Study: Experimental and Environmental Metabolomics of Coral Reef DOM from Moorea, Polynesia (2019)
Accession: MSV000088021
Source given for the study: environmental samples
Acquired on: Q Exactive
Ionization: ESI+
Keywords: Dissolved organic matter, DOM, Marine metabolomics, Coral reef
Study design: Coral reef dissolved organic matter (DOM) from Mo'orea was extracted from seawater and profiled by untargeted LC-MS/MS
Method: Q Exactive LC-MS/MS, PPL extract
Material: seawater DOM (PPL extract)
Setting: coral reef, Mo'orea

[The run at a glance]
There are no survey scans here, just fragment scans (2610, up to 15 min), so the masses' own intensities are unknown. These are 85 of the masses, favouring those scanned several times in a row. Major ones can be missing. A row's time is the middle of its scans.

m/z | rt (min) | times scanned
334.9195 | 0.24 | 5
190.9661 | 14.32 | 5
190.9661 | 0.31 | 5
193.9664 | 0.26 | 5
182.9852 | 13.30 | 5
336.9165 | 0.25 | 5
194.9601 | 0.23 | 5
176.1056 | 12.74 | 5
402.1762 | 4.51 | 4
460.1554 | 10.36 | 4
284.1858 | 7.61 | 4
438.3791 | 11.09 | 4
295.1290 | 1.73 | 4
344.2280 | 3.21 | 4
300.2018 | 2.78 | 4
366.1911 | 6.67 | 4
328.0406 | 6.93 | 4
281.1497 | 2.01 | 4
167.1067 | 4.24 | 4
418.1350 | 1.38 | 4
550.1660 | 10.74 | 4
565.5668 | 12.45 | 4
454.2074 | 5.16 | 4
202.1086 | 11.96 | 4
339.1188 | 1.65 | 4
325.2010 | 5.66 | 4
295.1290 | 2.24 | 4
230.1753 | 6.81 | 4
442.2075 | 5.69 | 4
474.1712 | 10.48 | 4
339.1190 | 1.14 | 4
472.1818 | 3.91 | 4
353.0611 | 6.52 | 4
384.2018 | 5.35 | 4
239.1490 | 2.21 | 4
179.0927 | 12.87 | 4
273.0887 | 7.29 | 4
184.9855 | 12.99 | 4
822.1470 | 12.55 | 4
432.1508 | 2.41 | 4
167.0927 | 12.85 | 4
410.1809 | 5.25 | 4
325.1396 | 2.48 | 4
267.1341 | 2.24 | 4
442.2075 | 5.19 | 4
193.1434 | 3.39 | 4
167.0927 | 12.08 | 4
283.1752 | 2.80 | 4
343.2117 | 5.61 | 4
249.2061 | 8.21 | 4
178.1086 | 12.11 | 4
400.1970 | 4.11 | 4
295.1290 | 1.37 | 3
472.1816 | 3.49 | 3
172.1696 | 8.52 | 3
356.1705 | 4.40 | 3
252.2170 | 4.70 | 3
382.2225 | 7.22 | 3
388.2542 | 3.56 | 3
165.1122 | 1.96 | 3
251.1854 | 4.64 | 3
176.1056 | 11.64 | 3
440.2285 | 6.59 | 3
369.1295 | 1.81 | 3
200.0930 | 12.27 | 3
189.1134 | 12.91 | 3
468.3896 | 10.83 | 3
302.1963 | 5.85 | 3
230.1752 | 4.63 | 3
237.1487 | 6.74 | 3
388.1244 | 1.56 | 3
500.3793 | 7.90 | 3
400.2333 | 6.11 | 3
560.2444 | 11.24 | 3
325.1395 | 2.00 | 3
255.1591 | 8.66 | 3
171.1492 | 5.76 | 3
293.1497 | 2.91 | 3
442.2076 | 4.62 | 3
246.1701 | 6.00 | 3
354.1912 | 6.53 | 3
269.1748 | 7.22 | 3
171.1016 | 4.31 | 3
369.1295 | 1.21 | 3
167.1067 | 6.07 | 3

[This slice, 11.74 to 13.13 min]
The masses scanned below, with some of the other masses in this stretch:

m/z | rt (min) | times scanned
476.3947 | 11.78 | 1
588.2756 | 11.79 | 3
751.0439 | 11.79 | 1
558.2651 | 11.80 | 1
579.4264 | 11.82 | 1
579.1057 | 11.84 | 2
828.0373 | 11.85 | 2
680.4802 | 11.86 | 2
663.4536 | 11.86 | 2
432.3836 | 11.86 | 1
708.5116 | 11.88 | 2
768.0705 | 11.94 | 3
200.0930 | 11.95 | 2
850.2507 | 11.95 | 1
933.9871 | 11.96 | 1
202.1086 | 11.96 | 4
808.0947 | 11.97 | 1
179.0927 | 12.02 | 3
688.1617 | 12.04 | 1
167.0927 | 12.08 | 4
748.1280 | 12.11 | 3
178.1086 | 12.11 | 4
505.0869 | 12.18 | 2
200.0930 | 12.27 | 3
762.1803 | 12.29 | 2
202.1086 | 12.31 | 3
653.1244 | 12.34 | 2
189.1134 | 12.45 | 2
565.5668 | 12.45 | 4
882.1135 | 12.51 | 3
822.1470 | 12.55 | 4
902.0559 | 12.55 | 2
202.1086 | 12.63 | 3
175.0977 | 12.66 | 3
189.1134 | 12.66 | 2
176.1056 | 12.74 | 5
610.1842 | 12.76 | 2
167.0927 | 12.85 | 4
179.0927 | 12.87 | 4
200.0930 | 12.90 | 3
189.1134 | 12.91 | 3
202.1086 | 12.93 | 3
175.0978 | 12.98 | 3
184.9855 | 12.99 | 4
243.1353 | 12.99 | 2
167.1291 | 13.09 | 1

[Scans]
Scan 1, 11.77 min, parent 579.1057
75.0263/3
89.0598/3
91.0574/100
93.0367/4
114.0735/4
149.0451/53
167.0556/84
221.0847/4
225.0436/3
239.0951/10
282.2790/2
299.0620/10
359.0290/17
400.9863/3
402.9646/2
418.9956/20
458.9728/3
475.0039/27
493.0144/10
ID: Reads as siloxane background ion. Confidence 0.95.

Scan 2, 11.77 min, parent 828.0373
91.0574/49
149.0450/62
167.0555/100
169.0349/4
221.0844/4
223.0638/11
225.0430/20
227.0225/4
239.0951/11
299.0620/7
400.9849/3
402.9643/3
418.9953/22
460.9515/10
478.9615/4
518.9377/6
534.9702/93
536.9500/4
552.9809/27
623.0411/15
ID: Reads as siloxane background ion. Confidence 0.95.

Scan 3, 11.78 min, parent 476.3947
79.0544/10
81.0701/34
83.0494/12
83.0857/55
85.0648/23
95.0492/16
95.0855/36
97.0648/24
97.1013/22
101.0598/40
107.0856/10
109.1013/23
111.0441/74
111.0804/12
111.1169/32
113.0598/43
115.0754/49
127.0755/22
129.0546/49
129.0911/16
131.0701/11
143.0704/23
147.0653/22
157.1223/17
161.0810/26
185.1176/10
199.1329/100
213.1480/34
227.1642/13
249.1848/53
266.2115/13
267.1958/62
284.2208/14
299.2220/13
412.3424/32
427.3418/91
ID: Best ion formula, uncertain: C26H54NO6+. Confidence 0.75.
Peaks:
427.3418 = C25H47O5+
412.3424 = C24H46NO4+
249.1848 = C16H25O2+
227.1642 = C13H23O3+
213.1480 = C12H21O3+
199.1329 = C11H19O3+
185.1176 = C10H17O3+
161.0810 = C7H13O4+
157.1223 = C9H17O2+
147.0653 = C6H11O4+
143.0704 = C7H11O3+
131.0701 = C6H11O3+
129.0911 = C7H13O2+
129.0546 = C6H9O3+
127.0755 = C7H11O2+
115.0754 = C6H11O2+
113.0598 = C6H9O2+
111.1169 = C8H15+
111.0804 = C7H11O+
111.0441 = C6H7O2+
109.1013 = C8H13+
107.0856 = C8H11+
101.0598 = C5H9O2+
97.1013 = C7H13+
97.0648 = C6H9O+
95.0855 = C7H11+
95.0492 = C6H7O+
85.0648 = C5H9O+
83.0857 = C6H11+
83.0494 = C5H7O+
81.0701 = C6H9+
79.0544 = C6H7+

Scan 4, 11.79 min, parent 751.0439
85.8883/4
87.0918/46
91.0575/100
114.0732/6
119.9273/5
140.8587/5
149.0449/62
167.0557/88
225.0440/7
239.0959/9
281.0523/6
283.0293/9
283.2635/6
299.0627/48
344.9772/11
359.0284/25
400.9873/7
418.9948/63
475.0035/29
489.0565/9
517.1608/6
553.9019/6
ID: Reads as siloxane background ion. Confidence 0.95.

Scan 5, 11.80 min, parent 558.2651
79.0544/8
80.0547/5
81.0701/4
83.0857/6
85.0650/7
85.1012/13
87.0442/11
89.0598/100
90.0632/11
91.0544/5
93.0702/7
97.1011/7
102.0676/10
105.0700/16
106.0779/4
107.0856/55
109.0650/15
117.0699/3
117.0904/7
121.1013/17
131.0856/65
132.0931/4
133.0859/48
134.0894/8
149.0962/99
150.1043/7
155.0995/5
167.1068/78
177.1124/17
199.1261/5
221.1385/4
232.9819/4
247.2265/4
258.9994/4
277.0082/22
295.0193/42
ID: By mass alone: 167.1068 C10H15O2+, 149.0962 C10H13O+, 133.0859 C6H13O3+, 131.0856 C10H11+, 121.1013 C9H13+, 109.0650 C7H9O+, 107.0856 C8H11+, 105.0700 C8H9+, 97.1011 C7H13+, 93.0702 C7H9+, 89.0598 C4H9O2+, 87.0442 C4H7O2+, 85.1012 C6H13+, 85.0650 C5H9O+, 83.0857 C6H11+, 79.0544 C6H7+. Tentative formulas, best first: C27H45NO7PS+ 0.13. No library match.

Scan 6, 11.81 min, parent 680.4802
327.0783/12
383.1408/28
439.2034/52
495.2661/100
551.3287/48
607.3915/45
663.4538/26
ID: [M+NH4]+ of C42H63O4P, probably Tris(2,4-di-tert-butylphenyl)phosphate, CC(C)(C)c1ccc(OP(=O)(Oc2ccc(C(C)(C)C)cc2C(C)(C)C)Oc2ccc(C(C)(C)C)cc2C(C)(C)C)c(C(C)(C)C)c1. Confidence 0.84. Likely class: Organic phosphoric acids and derivatives.
Candidates for C42H63O4P [M+NH4]+, with the chance of each:
Tris(2,4-di-tert-butylphenyl)phosphate, CC(C)(C)c1ccc(OP(=O)(Oc2ccc(C(C)(C)C)cc2C(C)(C)C)Oc2ccc(C(C)(C)C)cc2C(C)(C)C)c(C(C)(C)C)c1, p=84%
other, p=16%
Peaks:
663.4538 = C42H64O4P+ loss of NH3
607.3915 = C38H56O4P+ loss of C4H11N
551.3287 = C34H48O4P+
495.2661 = C30H40O4P+
439.2034 = C26H32O4P+
383.1408 = C22H24O4P+
327.0783 = C18H16O4P+

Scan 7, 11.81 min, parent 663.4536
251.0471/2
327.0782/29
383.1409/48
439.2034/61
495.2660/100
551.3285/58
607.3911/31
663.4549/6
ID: Elutes with scan 6, and together they fit one molecule, C42H63O4P, as [M+NH4]+ there and [M+H]+ here. Putatively Tris(2,4-di-tert-butylphenyl)phosphate (C42H63O4P, [M+H]+): CC(C)(C)c1ccc(OP(=O)(Oc2ccc(C(C)(C)C)cc2C(C)(C)C)Oc2ccc(C(C)(C)C)cc2C(C)(C)C)c(C(C)(C)C)c1. Class: Organic acids and derivatives > Organic phosphoric acids and derivatives.
Peaks:
663.4549 = C42H64O4P+ (precursor)
607.3911 = C38H56O4P+ loss of C4H8
551.3285 = C34H48O4P+
495.2660 = C30H40O4P+
439.2034 = C26H32O4P+
383.1409 = C22H24O4P+

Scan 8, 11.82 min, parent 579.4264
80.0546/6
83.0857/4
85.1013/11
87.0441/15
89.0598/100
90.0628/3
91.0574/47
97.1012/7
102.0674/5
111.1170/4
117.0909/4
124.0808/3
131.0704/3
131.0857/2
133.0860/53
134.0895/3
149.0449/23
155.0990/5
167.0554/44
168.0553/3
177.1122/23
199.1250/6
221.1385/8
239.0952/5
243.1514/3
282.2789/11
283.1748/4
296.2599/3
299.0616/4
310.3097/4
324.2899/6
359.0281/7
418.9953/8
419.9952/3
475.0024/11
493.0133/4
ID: Best ion formula, uncertain: C34H59O7+. Another ion of the same compound would help confirm this. Confidence 0.57.
Peaks:
283.1748 = C12H27O7+
167.0554 = C5H11O6+
149.0449 = C5H9O5+
117.0909 = C6H13O2+
111.1170 = C8H15+
97.1012 = C7H13+
87.0441 = C4H7O2+
85.1013 = C6H13+
83.0857 = C6H11+

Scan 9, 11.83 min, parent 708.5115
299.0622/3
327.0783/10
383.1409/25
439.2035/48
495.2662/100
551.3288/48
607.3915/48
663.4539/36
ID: Reads as siloxane background ion. A better scan would help confirm this. Confidence 0.93.

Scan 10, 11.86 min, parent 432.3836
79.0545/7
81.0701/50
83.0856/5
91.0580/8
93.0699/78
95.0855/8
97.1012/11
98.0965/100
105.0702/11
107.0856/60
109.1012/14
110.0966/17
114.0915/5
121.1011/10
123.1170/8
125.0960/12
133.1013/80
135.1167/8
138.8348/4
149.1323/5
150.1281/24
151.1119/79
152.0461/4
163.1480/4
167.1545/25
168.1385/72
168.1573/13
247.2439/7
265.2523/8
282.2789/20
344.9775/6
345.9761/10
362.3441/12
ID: Likely formula C28H49NO2 ([M+H]+, ion C28H50NO2+). Confidence 0.76.
Peaks:
282.2789 = C18H36NO+
265.2523 = C18H33O+
168.1385 = C10H18NO+
163.1480 = C12H19+
151.1119 = C10H15O+
150.1281 = C10H16N+
149.1323 = C11H17+
135.1167 = C10H15+
133.1013 = C10H13+
125.0960 = C8H13O+
123.1170 = C9H15+
121.1011 = C9H13+
114.0915 = C6H12NO+
110.0966 = C7H12N+
109.1012 = C8H13+
107.0856 = C8H11+
105.0702 = C8H9+
98.0965 = C6H12N+
97.1012 = C7H13+
95.0855 = C7H11+
93.0699 = C7H9+
83.0856 = C6H11+
81.0701 = C6H9+
79.0545 = C6H7+

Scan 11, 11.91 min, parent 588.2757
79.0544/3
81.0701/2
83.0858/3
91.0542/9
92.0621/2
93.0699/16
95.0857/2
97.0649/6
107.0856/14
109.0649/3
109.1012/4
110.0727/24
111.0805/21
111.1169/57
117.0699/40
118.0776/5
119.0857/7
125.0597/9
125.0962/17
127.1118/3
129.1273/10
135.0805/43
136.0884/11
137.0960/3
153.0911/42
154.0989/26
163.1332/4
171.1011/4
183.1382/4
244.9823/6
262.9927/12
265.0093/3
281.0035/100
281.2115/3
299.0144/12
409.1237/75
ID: By mass alone: 153.0911 C9H13O2+, 135.0805 C9H11O+, 129.1273 C8H17O+, 125.0962 C8H13O+, 125.0597 C7H9O2+, 119.0857 C9H11+, 117.0699 C9H9+, 111.1169 C8H15+, 111.0805 C7H11O+, 107.0856 C8H11+, 97.0649 C6H9O+, 93.0699 C7H9+, 91.0542 C7H7+. No confident formula. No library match.

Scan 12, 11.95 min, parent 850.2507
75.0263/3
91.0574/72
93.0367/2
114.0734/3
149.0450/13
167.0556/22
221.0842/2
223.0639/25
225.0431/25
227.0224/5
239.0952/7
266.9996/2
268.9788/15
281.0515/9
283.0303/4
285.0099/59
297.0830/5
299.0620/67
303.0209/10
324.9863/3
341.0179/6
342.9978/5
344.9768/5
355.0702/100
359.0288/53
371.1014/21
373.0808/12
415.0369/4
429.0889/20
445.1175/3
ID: Reads as siloxane background ion. Confidence 0.95.

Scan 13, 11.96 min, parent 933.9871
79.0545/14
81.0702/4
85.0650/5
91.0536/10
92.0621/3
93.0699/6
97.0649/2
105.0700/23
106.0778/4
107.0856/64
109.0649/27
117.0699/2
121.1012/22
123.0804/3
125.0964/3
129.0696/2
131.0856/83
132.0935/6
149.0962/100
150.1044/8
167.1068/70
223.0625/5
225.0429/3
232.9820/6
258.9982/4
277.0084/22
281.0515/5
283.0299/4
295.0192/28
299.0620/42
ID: By mass alone: 167.1068 C10H15O2+, 149.0962 C10H13O+, 131.0856 C10H11+, 121.1012 C9H13+, 109.0649 C7H9O+, 107.0856 C8H11+, 105.0700 C8H9+, 93.0699 C7H9+, 85.0650 C5H9O+, 79.0545 C6H7+. No confident formula. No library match.

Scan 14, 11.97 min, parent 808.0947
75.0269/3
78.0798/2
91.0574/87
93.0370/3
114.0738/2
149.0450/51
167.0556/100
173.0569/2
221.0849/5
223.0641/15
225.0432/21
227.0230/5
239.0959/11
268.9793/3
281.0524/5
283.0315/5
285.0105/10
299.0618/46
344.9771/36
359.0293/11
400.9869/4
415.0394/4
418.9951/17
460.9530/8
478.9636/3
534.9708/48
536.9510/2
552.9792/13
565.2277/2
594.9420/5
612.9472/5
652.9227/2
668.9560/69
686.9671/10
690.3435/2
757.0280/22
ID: Reads as siloxane background ion. Confidence 0.95.

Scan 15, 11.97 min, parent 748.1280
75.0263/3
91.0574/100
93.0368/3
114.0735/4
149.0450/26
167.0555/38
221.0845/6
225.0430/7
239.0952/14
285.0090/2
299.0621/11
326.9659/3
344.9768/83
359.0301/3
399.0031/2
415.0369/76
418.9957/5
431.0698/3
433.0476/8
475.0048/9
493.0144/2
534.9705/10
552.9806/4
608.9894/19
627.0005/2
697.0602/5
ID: Reads as siloxane background ion. Confidence 0.95.

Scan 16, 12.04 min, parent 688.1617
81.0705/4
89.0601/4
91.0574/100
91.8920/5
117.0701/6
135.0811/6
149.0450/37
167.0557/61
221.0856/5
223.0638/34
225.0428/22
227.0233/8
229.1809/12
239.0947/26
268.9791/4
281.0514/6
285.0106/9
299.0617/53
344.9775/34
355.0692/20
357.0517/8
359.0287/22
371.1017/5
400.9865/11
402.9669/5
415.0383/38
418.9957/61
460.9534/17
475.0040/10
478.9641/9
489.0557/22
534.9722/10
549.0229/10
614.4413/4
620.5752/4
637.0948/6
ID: Reads as siloxane background ion. Confidence 0.95.

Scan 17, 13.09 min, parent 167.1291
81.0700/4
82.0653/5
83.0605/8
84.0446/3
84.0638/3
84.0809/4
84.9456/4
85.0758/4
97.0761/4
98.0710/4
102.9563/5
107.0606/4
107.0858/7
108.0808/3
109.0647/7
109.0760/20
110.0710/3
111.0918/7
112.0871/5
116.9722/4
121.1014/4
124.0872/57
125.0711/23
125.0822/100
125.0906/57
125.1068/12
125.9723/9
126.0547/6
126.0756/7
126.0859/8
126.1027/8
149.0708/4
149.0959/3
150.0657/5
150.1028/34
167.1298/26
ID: Likely formula C8H14N4 ([M+H]+, ion C8H15N4+). Confidence 0.78.
Peaks:
167.1298 = C8H15N4+ (precursor)
150.1028 = C8H12N3+ loss of NH3
126.1027 = C6H12N3+ loss of C2H3N
125.1068 = C7H13N2+ loss of CH2N2
125.0822 = C5H9N4+ loss of C3H6
124.0872 = C6H10N3+ loss of C2H5N
112.0871 = C5H10N3+ loss of C3H5N
111.0918 = C6H11N2+ loss of C2H4N2
109.0760 = C6H9N2+ loss of C2H6N2
107.0606 = C6H7N2+ loss of C2H8N2
98.0710 = C4H8N3+ loss of C4H7N
97.0761 = C5H9N2+ loss of C3H6N2
85.0758 = C4H9N2+ loss of C4H6N2
84.0809 = C5H10N+ loss of C3H5N3
83.0605 = C4H7N2+ loss of C4H8N2
82.0653 = C5H8N+ loss of C3H7N3

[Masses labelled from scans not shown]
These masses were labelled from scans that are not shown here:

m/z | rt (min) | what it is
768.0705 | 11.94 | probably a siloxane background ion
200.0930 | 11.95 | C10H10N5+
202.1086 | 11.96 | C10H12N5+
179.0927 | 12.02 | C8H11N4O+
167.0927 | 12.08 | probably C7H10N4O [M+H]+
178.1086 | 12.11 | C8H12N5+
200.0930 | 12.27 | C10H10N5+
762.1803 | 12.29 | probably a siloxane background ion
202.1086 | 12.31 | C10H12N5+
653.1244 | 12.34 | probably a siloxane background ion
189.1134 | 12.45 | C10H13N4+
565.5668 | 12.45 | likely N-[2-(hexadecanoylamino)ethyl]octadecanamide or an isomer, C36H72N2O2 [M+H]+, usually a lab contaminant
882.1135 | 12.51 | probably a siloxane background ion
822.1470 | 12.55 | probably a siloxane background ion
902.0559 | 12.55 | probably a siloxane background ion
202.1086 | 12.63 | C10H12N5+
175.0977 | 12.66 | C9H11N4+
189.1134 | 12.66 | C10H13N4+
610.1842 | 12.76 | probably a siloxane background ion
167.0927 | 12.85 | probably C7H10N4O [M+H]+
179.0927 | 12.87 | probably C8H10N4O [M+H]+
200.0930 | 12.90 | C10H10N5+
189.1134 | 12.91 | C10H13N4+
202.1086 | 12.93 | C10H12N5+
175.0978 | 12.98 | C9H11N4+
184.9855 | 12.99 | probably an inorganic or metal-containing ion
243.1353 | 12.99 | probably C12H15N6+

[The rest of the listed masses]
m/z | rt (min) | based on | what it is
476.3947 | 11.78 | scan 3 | tentatively C26H54NO6+
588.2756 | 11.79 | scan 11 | unknown
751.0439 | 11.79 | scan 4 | probably a siloxane background ion
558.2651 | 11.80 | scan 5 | unknown
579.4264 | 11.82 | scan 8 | tentatively C34H59O7+
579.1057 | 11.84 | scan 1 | probably a siloxane background ion
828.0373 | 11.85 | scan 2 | probably a siloxane background ion
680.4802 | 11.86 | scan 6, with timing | probably [M+NH4]+ of the molecule that gives 663.4536 (putatively Tris(2,4-di-tert-butylphenyl)phosphate), usually a lab contaminant
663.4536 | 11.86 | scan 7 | putatively Tris(2,4-di-tert-butylphenyl)phosphate, C42H63O4P [M+H]+, usually a lab contaminant
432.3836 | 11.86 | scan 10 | probably C28H49NO2 [M+H]+
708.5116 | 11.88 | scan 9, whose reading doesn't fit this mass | unknown
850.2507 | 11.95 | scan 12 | probably a siloxane background ion
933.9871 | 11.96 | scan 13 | unknown
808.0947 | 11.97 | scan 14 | probably a siloxane background ion
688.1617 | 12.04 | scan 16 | probably a siloxane background ion
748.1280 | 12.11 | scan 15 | probably a siloxane background ion
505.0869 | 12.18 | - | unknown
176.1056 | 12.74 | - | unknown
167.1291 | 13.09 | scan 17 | probably C8H14N4 [M+H]+

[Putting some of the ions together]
- At 11.86 min, 2 masses probably come from one molecule, putatively Tris(2,4-di-tert-butylphenyl)phosphate (C42H63O4P), usually a lab contaminant: 663.4536 [M+H]+ and 680.4802 [M+NH4]+.